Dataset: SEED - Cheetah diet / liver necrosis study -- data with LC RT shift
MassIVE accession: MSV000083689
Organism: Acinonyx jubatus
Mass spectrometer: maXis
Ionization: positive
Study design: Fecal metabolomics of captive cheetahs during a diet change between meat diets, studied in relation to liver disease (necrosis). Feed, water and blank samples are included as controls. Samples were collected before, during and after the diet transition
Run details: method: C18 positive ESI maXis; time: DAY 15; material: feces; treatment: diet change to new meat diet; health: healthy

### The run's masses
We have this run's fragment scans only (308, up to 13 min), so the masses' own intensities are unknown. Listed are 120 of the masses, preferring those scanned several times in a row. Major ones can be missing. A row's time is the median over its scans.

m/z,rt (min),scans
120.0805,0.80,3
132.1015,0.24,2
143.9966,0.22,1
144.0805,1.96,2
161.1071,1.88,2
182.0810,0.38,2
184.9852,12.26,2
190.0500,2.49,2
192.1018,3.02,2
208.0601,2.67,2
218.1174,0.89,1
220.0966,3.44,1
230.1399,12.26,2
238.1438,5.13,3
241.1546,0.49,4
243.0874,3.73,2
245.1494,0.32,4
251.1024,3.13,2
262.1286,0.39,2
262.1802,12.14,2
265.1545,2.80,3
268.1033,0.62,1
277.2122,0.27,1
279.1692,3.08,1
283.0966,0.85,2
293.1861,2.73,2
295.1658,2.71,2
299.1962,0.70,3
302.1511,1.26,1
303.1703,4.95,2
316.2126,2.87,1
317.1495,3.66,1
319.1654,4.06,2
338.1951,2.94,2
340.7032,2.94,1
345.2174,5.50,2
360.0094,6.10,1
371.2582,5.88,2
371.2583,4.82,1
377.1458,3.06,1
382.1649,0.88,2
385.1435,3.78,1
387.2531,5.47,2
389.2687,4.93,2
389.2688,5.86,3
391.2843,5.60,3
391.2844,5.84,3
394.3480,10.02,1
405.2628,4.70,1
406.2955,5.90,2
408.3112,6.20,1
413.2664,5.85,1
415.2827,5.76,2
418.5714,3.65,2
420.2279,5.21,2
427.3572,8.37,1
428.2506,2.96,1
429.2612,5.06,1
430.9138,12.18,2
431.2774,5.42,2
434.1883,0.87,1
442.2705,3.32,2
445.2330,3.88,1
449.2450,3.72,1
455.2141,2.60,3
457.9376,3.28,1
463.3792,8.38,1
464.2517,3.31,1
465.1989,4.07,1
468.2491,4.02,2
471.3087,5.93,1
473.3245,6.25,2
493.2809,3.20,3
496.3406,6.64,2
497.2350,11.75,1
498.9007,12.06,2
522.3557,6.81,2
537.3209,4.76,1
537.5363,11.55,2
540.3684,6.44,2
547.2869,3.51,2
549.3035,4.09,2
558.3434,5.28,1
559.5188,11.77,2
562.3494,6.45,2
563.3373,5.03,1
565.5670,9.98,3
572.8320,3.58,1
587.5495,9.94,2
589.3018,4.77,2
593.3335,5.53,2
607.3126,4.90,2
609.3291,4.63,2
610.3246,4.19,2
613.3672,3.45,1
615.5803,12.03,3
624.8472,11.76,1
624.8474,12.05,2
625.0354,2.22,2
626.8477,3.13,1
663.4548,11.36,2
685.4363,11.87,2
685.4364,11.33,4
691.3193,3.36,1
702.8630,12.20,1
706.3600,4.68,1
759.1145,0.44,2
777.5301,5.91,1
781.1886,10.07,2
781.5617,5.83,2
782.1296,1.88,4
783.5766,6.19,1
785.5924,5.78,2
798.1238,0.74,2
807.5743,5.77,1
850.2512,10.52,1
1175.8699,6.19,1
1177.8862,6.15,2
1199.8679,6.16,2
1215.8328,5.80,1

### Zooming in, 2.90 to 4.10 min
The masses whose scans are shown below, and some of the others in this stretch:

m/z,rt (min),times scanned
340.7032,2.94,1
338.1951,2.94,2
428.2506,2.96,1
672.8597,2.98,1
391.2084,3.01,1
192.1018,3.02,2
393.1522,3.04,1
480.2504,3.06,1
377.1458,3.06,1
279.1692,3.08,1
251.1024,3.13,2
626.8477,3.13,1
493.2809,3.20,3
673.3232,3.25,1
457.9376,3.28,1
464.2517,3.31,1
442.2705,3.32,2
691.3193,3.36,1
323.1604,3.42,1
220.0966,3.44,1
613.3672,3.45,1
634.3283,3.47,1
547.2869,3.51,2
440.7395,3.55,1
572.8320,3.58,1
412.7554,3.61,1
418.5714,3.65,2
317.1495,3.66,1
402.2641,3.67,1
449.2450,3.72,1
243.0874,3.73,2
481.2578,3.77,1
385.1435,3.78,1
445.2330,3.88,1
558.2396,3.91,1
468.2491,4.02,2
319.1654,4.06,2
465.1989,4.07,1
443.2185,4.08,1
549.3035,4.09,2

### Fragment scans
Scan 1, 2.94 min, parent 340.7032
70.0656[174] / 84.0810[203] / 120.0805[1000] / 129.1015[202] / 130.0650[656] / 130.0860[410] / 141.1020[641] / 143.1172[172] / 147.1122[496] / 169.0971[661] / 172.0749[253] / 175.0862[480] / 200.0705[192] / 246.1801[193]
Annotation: Small ions: 130.0860 C6H12NO2+, 130.0650 C9H8N+, 120.0805 C8H10N+, 84.0810 C5H10N+, 70.0656 C4H8N+. Possible markers: 130.0650 (indole methylene), 120.0805 (phenylalanine immonium), 84.0810 (lysine or pipecolate immonium).

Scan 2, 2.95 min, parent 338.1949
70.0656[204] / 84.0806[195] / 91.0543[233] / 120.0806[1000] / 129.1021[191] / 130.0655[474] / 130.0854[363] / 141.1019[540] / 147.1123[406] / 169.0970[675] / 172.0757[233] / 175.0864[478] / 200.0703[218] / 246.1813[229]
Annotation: Small ions: 147.1123 C6H15N2O2+, 141.1019 C7H13N2O+, 130.0655 C9H8N+, 129.1021 C6H13N2O+, 120.0806 C8H10N+, 91.0543 C7H7+, 84.0806 C5H10N+, 70.0656 C4H8N+. Possible markers: 130.0655 (indole methylene), 120.0806 (phenylalanine immonium), 91.0543 (benzyl or tropylium).

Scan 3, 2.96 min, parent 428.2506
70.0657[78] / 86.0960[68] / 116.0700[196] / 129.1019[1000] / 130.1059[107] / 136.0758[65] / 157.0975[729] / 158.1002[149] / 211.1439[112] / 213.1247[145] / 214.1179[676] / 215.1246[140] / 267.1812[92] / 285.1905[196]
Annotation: Tentatively CC(C)C(NC(=O)CN)C(=O)NCC(=O)NC(C(=O)N1CCCC1C(=O)O)C(C)C or a related isomer (C19H33N5O6, [M+H]+).
Peak assignments: 70.0657 = C4H8N+; 86.0960 = C5H12N+; 116.0700 = C5H10NO2+; 129.1019 = C6H13N2O+; 136.0758 = C8H10NO+; 157.0975 = C7H13N2O2+; 211.1439 = C11H19N2O2+; 213.1247 = C13H15N3+•; 214.1179 = C9H16N3O3+; 267.1812 = C13H23N4O2+; 285.1905 = C13H25N4O3+

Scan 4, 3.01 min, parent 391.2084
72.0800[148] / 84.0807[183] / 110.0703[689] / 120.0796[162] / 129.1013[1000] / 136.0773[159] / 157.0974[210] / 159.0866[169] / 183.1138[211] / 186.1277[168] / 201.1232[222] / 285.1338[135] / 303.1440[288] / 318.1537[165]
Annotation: Small ions: 84.0807 C5H10N+, 72.0800 C4H10N+. Possible markers: 84.0807 (lysine or pipecolate immonium).

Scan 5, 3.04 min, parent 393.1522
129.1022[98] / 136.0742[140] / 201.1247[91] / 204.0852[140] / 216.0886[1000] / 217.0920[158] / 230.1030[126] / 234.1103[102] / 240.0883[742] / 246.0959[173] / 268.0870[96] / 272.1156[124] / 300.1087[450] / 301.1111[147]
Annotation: [M+H]+ of C16H20N6O6; best candidate, uncertain: COC(=O)NC(C(=O)OC)C(O)Cc1c(C)nc2n(C)c3nc[nH]c3c(=O)n12.
Peak assignments: 129.1022 = C6H13N2O+; 136.0742 = C6H8N4+•; 230.1030 = C11H12N5O+; 240.0883 = C12H10N5O+; 246.0959 = C10H16NO6+; 300.1087 = C14H14N5O3+ loss of C2H7NO3
Ranked candidates for C16H20N6O6 [M+H]+: COC(=O)NC(C(=O)OC)C(O)Cc1c(C)nc2n(C)c3nc[nH]c3c(=O)n12: 0.63; COC(=O)NC(CC(O)c1c(C)nc2n(C)c3nc[nH]c3c(=O)n12)C(=O)OC (in silico): 0.03; none of these: 0.34

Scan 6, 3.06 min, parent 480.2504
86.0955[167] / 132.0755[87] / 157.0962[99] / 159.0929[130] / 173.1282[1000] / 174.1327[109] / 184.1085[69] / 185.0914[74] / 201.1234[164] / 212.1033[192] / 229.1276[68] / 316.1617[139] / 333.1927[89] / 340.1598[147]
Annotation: Small ions: 173.1282 C8H17N2O2+, 86.0955 C5H12N+. Possible markers: 86.0955 (leucine or isoleucine immonium).

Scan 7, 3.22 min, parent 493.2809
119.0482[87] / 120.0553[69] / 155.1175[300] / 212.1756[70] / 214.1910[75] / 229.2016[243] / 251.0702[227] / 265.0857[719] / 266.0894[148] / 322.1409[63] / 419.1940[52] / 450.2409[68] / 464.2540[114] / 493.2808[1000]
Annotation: Tentatively O=C1C2c3cc(ccc3OC2c2ccc(O)cc2)C2CC(O)=NCCCN1CCCCNCCCN2 or a related isomer (C28H36N4O4, [M+H]+).
Peak assignments: 119.0482 = C8H7O+; 120.0553 = C6H6N3+; 155.1175 = C8H15N2O+; 212.1756 = C11H22N3O+; 214.1910 = C11H24N3O+; 229.2016 = C11H25N4O+; 251.0702 = C16H11O3+; 265.0857 = C17H13O3+; 419.1940 = C25H27N2O4+ loss of C3H10N2; 464.2540 = C27H34N3O4+ loss of CH3N; 493.2808 = C28H37N4O4+ (precursor)
Ranked candidates for C28H36N4O4 [M+H]+: O=C1C2c3cc(ccc3OC2c2ccc(O)cc2)C2CC(O)=NCCCN1CCCCNCCCN2: 0.35; O=C1CC2NCCCNCCCCN(CCCN1)C(=O)C=Cc1ccc(O)c(c1)Oc1ccc2cc1: 0.12; O=C1CC2NCCCNCCCCN(CCCN1)C(=O)C1c3c(cccc32)OC1c1ccc(O)cc1: 0.11; O=C1CC2NCCCCNCCCN(CCCN1)C(=O)C1c3cc2ccc3OC1c1ccc(O)cc1: 0.06; none of these: 0.36

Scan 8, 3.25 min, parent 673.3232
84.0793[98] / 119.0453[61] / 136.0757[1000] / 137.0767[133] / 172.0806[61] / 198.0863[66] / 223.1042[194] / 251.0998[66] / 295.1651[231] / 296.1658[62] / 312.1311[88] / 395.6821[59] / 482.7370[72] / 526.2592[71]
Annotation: Small ions: 136.0757 C8H10NO+. Possible markers: 136.0757 (tyrosine immonium).

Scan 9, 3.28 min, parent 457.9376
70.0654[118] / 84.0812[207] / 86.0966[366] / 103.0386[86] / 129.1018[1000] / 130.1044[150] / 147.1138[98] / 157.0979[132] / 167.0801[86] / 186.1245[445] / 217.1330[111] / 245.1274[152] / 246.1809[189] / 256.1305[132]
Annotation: Small ions: 103.0386 C4H7O3+, 86.0966 C5H12N+, 84.0812 C5H10N+, 70.0654 C4H8N+. Possible markers: 86.0966 (leucine or isoleucine immonium), 84.0812 (lysine or pipecolate immonium).

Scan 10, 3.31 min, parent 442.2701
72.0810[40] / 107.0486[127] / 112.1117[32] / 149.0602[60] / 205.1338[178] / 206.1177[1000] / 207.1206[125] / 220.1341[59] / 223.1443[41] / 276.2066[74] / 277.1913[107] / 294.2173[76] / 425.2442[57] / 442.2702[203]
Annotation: Likely formula C25H35N3O4 ([M+H]+, ion C25H36N3O4+). Likely class: Phenols.
Peak assignments: 72.0810 = C4H10N+; 107.0486 = C7H7O+; 149.0602 = C9H9O2+; 205.1338 = C12H17N2O+; 206.1177 = C12H16NO2+; 223.1443 = C12H19N2O2+; 276.2066 = C16H26N3O+; 277.1913 = C16H25N2O2+; 294.2173 = C16H28N3O2+; 425.2442 = C25H33N2O4+ loss of NH3; 442.2702 = C25H36N3O4+ (precursor)
Ranked candidates for C25H35N3O4 [M+H]+: NCCCCN(CCCNC(=O)CCc1ccc(O)cc1)C(=O)CCc1ccc(O)cc1 (in silico): 0.11; O=C(CCc1ccc(O)cc1)NCCCCNCCCNC(=O)CCc1ccc(O)cc1 (in silico): 0.05; none of these: 0.84

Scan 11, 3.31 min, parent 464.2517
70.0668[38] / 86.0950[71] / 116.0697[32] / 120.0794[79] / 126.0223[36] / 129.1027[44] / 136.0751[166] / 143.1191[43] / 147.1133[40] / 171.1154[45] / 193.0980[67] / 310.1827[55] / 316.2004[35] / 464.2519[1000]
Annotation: Elutes with scan 10, and together they fit one molecule, C25H35N3O4, as [M+H]+ there and [M+Na]+ here. So this ion is probably C25H35N3NaO4+.
Peak assignments: 116.0697 = C5H10NO2+; 129.1027 = C6H13N2O+; 136.0751 = C8H10NO+; 464.2519 = C25H35N3NaO4+ (precursor)

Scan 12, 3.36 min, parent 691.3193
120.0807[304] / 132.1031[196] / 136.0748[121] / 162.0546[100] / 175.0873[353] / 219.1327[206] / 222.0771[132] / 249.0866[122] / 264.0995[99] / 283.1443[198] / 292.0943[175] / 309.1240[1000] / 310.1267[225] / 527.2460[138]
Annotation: Best ion formula, uncertain: C33H47N4O12+.
Peak assignments: 120.0807 = C8H10N+; 136.0748 = C8H10NO+; 162.0546 = C9H8NO2+; 219.1327 = C9H19N2O4+; 249.0866 = C12H13N2O4+; 283.1443 = C17H19N2O2+; 309.1240 = C18H17N2O3+

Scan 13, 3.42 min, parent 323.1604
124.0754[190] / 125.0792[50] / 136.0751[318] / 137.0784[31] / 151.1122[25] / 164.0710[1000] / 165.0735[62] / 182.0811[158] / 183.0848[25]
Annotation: Best ion formula, uncertain: C16H23N2O5+.
Peak assignments: 124.0754 = C7H10NO+; 136.0751 = C8H10NO+; 164.0710 = C9H10NO2+; 182.0811 = C9H12NO3+

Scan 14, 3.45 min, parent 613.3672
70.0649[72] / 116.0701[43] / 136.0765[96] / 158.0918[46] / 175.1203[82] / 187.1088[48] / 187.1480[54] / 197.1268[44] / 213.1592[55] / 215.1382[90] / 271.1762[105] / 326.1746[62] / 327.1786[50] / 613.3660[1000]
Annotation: Best ion formula, uncertain: C27H49N8O8+. This scan alone may not settle the call.
Peak assignments: 70.0649 = C4H8N+; 116.0701 = C5H10NO2+; 158.0918 = C6H12N3O2+; 187.1480 = C14H19+; 197.1268 = C8H15N5O+•; 213.1592 = C11H21N2O2+; 215.1382 = C10H19N2O3+; 271.1762 = C12H23N4O3+; 326.1746 = C20H24NO3+; 327.1786 = C17H27O6+; 613.3660 = C27H49N8O8+ (precursor)

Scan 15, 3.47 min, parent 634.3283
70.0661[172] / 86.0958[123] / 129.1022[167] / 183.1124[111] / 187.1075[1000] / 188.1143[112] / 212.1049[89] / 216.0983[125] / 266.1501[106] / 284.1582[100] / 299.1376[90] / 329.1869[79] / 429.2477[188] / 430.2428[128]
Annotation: Small ions: 129.1022 C6H13N2O+, 86.0958 C5H12N+.

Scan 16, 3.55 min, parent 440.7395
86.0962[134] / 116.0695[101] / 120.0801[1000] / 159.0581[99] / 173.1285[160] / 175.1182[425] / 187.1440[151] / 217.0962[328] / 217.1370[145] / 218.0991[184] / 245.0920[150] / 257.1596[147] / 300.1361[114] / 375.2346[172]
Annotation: Small ions: 120.0801 C8H10N+, 86.0962 C5H12N+. Possible markers: 120.0801 (phenylalanine immonium).

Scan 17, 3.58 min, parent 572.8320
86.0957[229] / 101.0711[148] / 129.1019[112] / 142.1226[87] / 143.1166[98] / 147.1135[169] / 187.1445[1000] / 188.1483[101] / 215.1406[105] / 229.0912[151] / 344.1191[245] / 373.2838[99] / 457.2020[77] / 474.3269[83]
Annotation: Small ions: 142.1226 C8H16NO+, 129.1019 C6H13N2O+, 101.0711 C4H9N2O+, 86.0957 C5H12N+. Possible markers: 86.0957 (leucine or isoleucine immonium).

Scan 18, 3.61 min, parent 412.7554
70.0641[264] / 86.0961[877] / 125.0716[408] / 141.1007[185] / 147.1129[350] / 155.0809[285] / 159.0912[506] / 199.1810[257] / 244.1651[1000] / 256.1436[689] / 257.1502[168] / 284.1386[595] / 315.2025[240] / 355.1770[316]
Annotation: Small ions: 159.0912 C10H11N2+, 147.1129 C6H15N2O2+, 86.0961 C5H12N+. Possible markers: 159.0912 (tryptophan immonium), 86.0961 (leucine or isoleucine immonium).

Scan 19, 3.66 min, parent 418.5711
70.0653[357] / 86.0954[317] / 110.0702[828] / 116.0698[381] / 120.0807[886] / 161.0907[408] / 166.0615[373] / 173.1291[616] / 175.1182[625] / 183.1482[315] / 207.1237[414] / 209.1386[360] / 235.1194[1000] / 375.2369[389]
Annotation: Small ions: 120.0807 C8H10N+, 116.0698 C5H10NO2+, 70.0653 C4H8N+. Possible markers: 120.0807 (phenylalanine immonium), 70.0653 (proline immonium).

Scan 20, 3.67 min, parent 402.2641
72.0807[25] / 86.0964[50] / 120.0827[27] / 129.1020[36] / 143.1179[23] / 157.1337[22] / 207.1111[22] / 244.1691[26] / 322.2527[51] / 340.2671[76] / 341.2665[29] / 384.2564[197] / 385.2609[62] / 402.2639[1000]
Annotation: Ion formula C24H36NO4+; adduct and structure open. This scan alone may not settle the call.

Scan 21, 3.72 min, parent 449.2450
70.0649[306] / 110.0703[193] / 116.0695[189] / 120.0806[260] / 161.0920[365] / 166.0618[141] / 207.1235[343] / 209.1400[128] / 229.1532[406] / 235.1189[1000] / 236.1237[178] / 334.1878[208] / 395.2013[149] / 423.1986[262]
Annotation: Probably not a sample metabolite as such: magnesium adduct ion, MgC17H37N4O8+.

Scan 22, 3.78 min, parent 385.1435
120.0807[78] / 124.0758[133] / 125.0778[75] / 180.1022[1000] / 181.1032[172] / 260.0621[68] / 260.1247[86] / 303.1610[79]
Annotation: Small ions: 124.0758 C7H10NO+, 120.0807 C8H10N+.

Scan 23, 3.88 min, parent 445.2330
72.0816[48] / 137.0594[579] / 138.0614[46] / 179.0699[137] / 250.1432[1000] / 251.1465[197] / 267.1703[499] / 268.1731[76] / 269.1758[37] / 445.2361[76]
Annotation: [M+H]+ of C24H32N2O6; best candidate, uncertain: JBIR-94, COc1cc(CCC(=O)NCCCCNC(=O)CCc2ccc(O)c(OC)c2)ccc1O. Likely class: Phenols.
Peak assignments: 72.0816 = C4H10N+; 137.0594 = C8H9O2+; 179.0699 = C10H11O3+; 250.1432 = C14H20NO3+; 267.1703 = C14H23N2O3+; 445.2361 = C24H33N2O6+ (precursor)
Ranked candidates for C24H32N2O6 [M+H]+: JBIR-94, COc1cc(CCC(=O)NCCCCNC(=O)CCc2ccc(O)c(OC)c2)ccc1O: 0.67; none of these: 0.33

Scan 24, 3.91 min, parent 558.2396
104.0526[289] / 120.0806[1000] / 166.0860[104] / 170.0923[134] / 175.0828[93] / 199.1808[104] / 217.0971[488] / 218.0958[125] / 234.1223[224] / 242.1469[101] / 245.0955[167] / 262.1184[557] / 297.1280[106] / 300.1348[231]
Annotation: [M+H]+ of C27H35N5O6S; probably CSCCC(NC(=O)C(CC(N)=O)NC(=O)C(N)Cc1ccccc1)C(=O)NC(Cc1ccccc1)C(=O)O or a near isomer. Likely class: Polypeptides.
Peak assignments: 104.0526 = C4H10NS+; 120.0806 = C8H10N+; 166.0860 = C9H12NO2+; 170.0923 = C7H12N3O2+; 175.0828 = C5H11N4O3+; 199.1808 = C11H23N2O+; 217.0971 = C12H13N2O2+; 234.1223 = C12H16N3O2+; 262.1184 = C13H16N3O3+; 297.1280 = C22H17O+

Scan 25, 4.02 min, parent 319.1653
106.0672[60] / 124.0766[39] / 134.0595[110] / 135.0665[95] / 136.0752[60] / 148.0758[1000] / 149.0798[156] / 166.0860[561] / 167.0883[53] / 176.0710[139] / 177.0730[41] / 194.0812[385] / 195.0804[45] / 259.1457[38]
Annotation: Likely formula C17H22N2O4 ([M+H]+, ion C17H23N2O4+).
Peak assignments: 134.0595 = C8H8NO+; 136.0752 = C8H10NO+; 148.0758 = C9H10NO+; 166.0860 = C9H12NO2+; 176.0710 = C10H10NO2+; 194.0812 = C10H12NO3+; 195.0804 = C14H11O+

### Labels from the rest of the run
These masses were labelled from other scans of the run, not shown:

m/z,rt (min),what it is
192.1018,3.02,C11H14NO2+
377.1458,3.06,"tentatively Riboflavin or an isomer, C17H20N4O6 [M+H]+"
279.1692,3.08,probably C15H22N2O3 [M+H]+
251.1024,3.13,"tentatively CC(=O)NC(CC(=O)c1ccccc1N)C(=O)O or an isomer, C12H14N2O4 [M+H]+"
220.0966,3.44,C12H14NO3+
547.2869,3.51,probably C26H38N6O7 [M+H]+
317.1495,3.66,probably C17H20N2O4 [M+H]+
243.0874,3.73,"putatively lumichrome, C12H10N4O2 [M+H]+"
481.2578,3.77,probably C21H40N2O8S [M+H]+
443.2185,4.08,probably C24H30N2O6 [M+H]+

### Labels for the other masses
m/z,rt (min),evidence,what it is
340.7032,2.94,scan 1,no label
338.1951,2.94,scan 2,no label
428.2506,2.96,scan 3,"tentatively CC(C)C(NC(=O)CN)C(=O)NCC(=O)NC(C(=O)N1CCCC1C(=O)O)C(C)C or an isomer, C19H33N5O6 [M+H]+"
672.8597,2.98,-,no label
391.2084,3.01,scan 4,no label
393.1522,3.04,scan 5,"tentatively COC(=O)NC(C(=O)OC)C(O)Cc1c(C)nc2n(C)c3nc[nH]c3c(=O)n12, C16H20N6O6 [M+H]+"
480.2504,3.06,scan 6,no label
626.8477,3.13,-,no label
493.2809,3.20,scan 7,"tentatively O=C1C2c3cc(ccc3OC2c2ccc(O)cc2)C2CC(O)=NCCCN1CCCCNCCCN2 or an isomer, C28H36N4O4 [M+H]+"
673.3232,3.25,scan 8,no label
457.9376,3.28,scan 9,no label
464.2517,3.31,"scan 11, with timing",probably [M+Na]+ of the molecule that gives 442.2705 (C25H35N3O4)
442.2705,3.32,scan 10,probably C25H35N3O4 [M+H]+
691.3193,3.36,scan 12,tentatively C33H47N4O12+
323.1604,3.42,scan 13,tentatively C16H23N2O5+
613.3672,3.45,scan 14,tentatively C27H49N8O8+
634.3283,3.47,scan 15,no label
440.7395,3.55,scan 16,no label
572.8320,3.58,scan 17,no label
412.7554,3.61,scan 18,no label
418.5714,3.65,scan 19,no label
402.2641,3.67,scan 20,probably C24H36NO4+
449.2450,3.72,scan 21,probably a magnesium adduct ion
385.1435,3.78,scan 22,no label
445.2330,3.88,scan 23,"tentatively JBIR-94, C24H32N2O6 [M+H]+"
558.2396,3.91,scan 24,"likely CSCCC(NC(=O)C(CC(N)=O)NC(=O)C(N)Cc1ccccc1)C(=O)NC(Cc1ccccc1)C(=O)O or an isomer, C27H35N5O6S [M+H]+"
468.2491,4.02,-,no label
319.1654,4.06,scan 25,probably C17H22N2O4 [M+H]+
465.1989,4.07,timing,probably [M+Na]+ of the molecule that gives 443.2185 (C24H30N2O6)
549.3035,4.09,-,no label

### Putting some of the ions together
- At 3.32 min, 2 masses probably come from one molecule, C25H35N3O4: 442.2705 [M+H]+ and 464.2517 [M+Na]+.
- At 4.08 min, 2 masses probably come from one molecule, C24H30N2O6: 443.2185 [M+H]+ and 465.1989 [M+Na]+.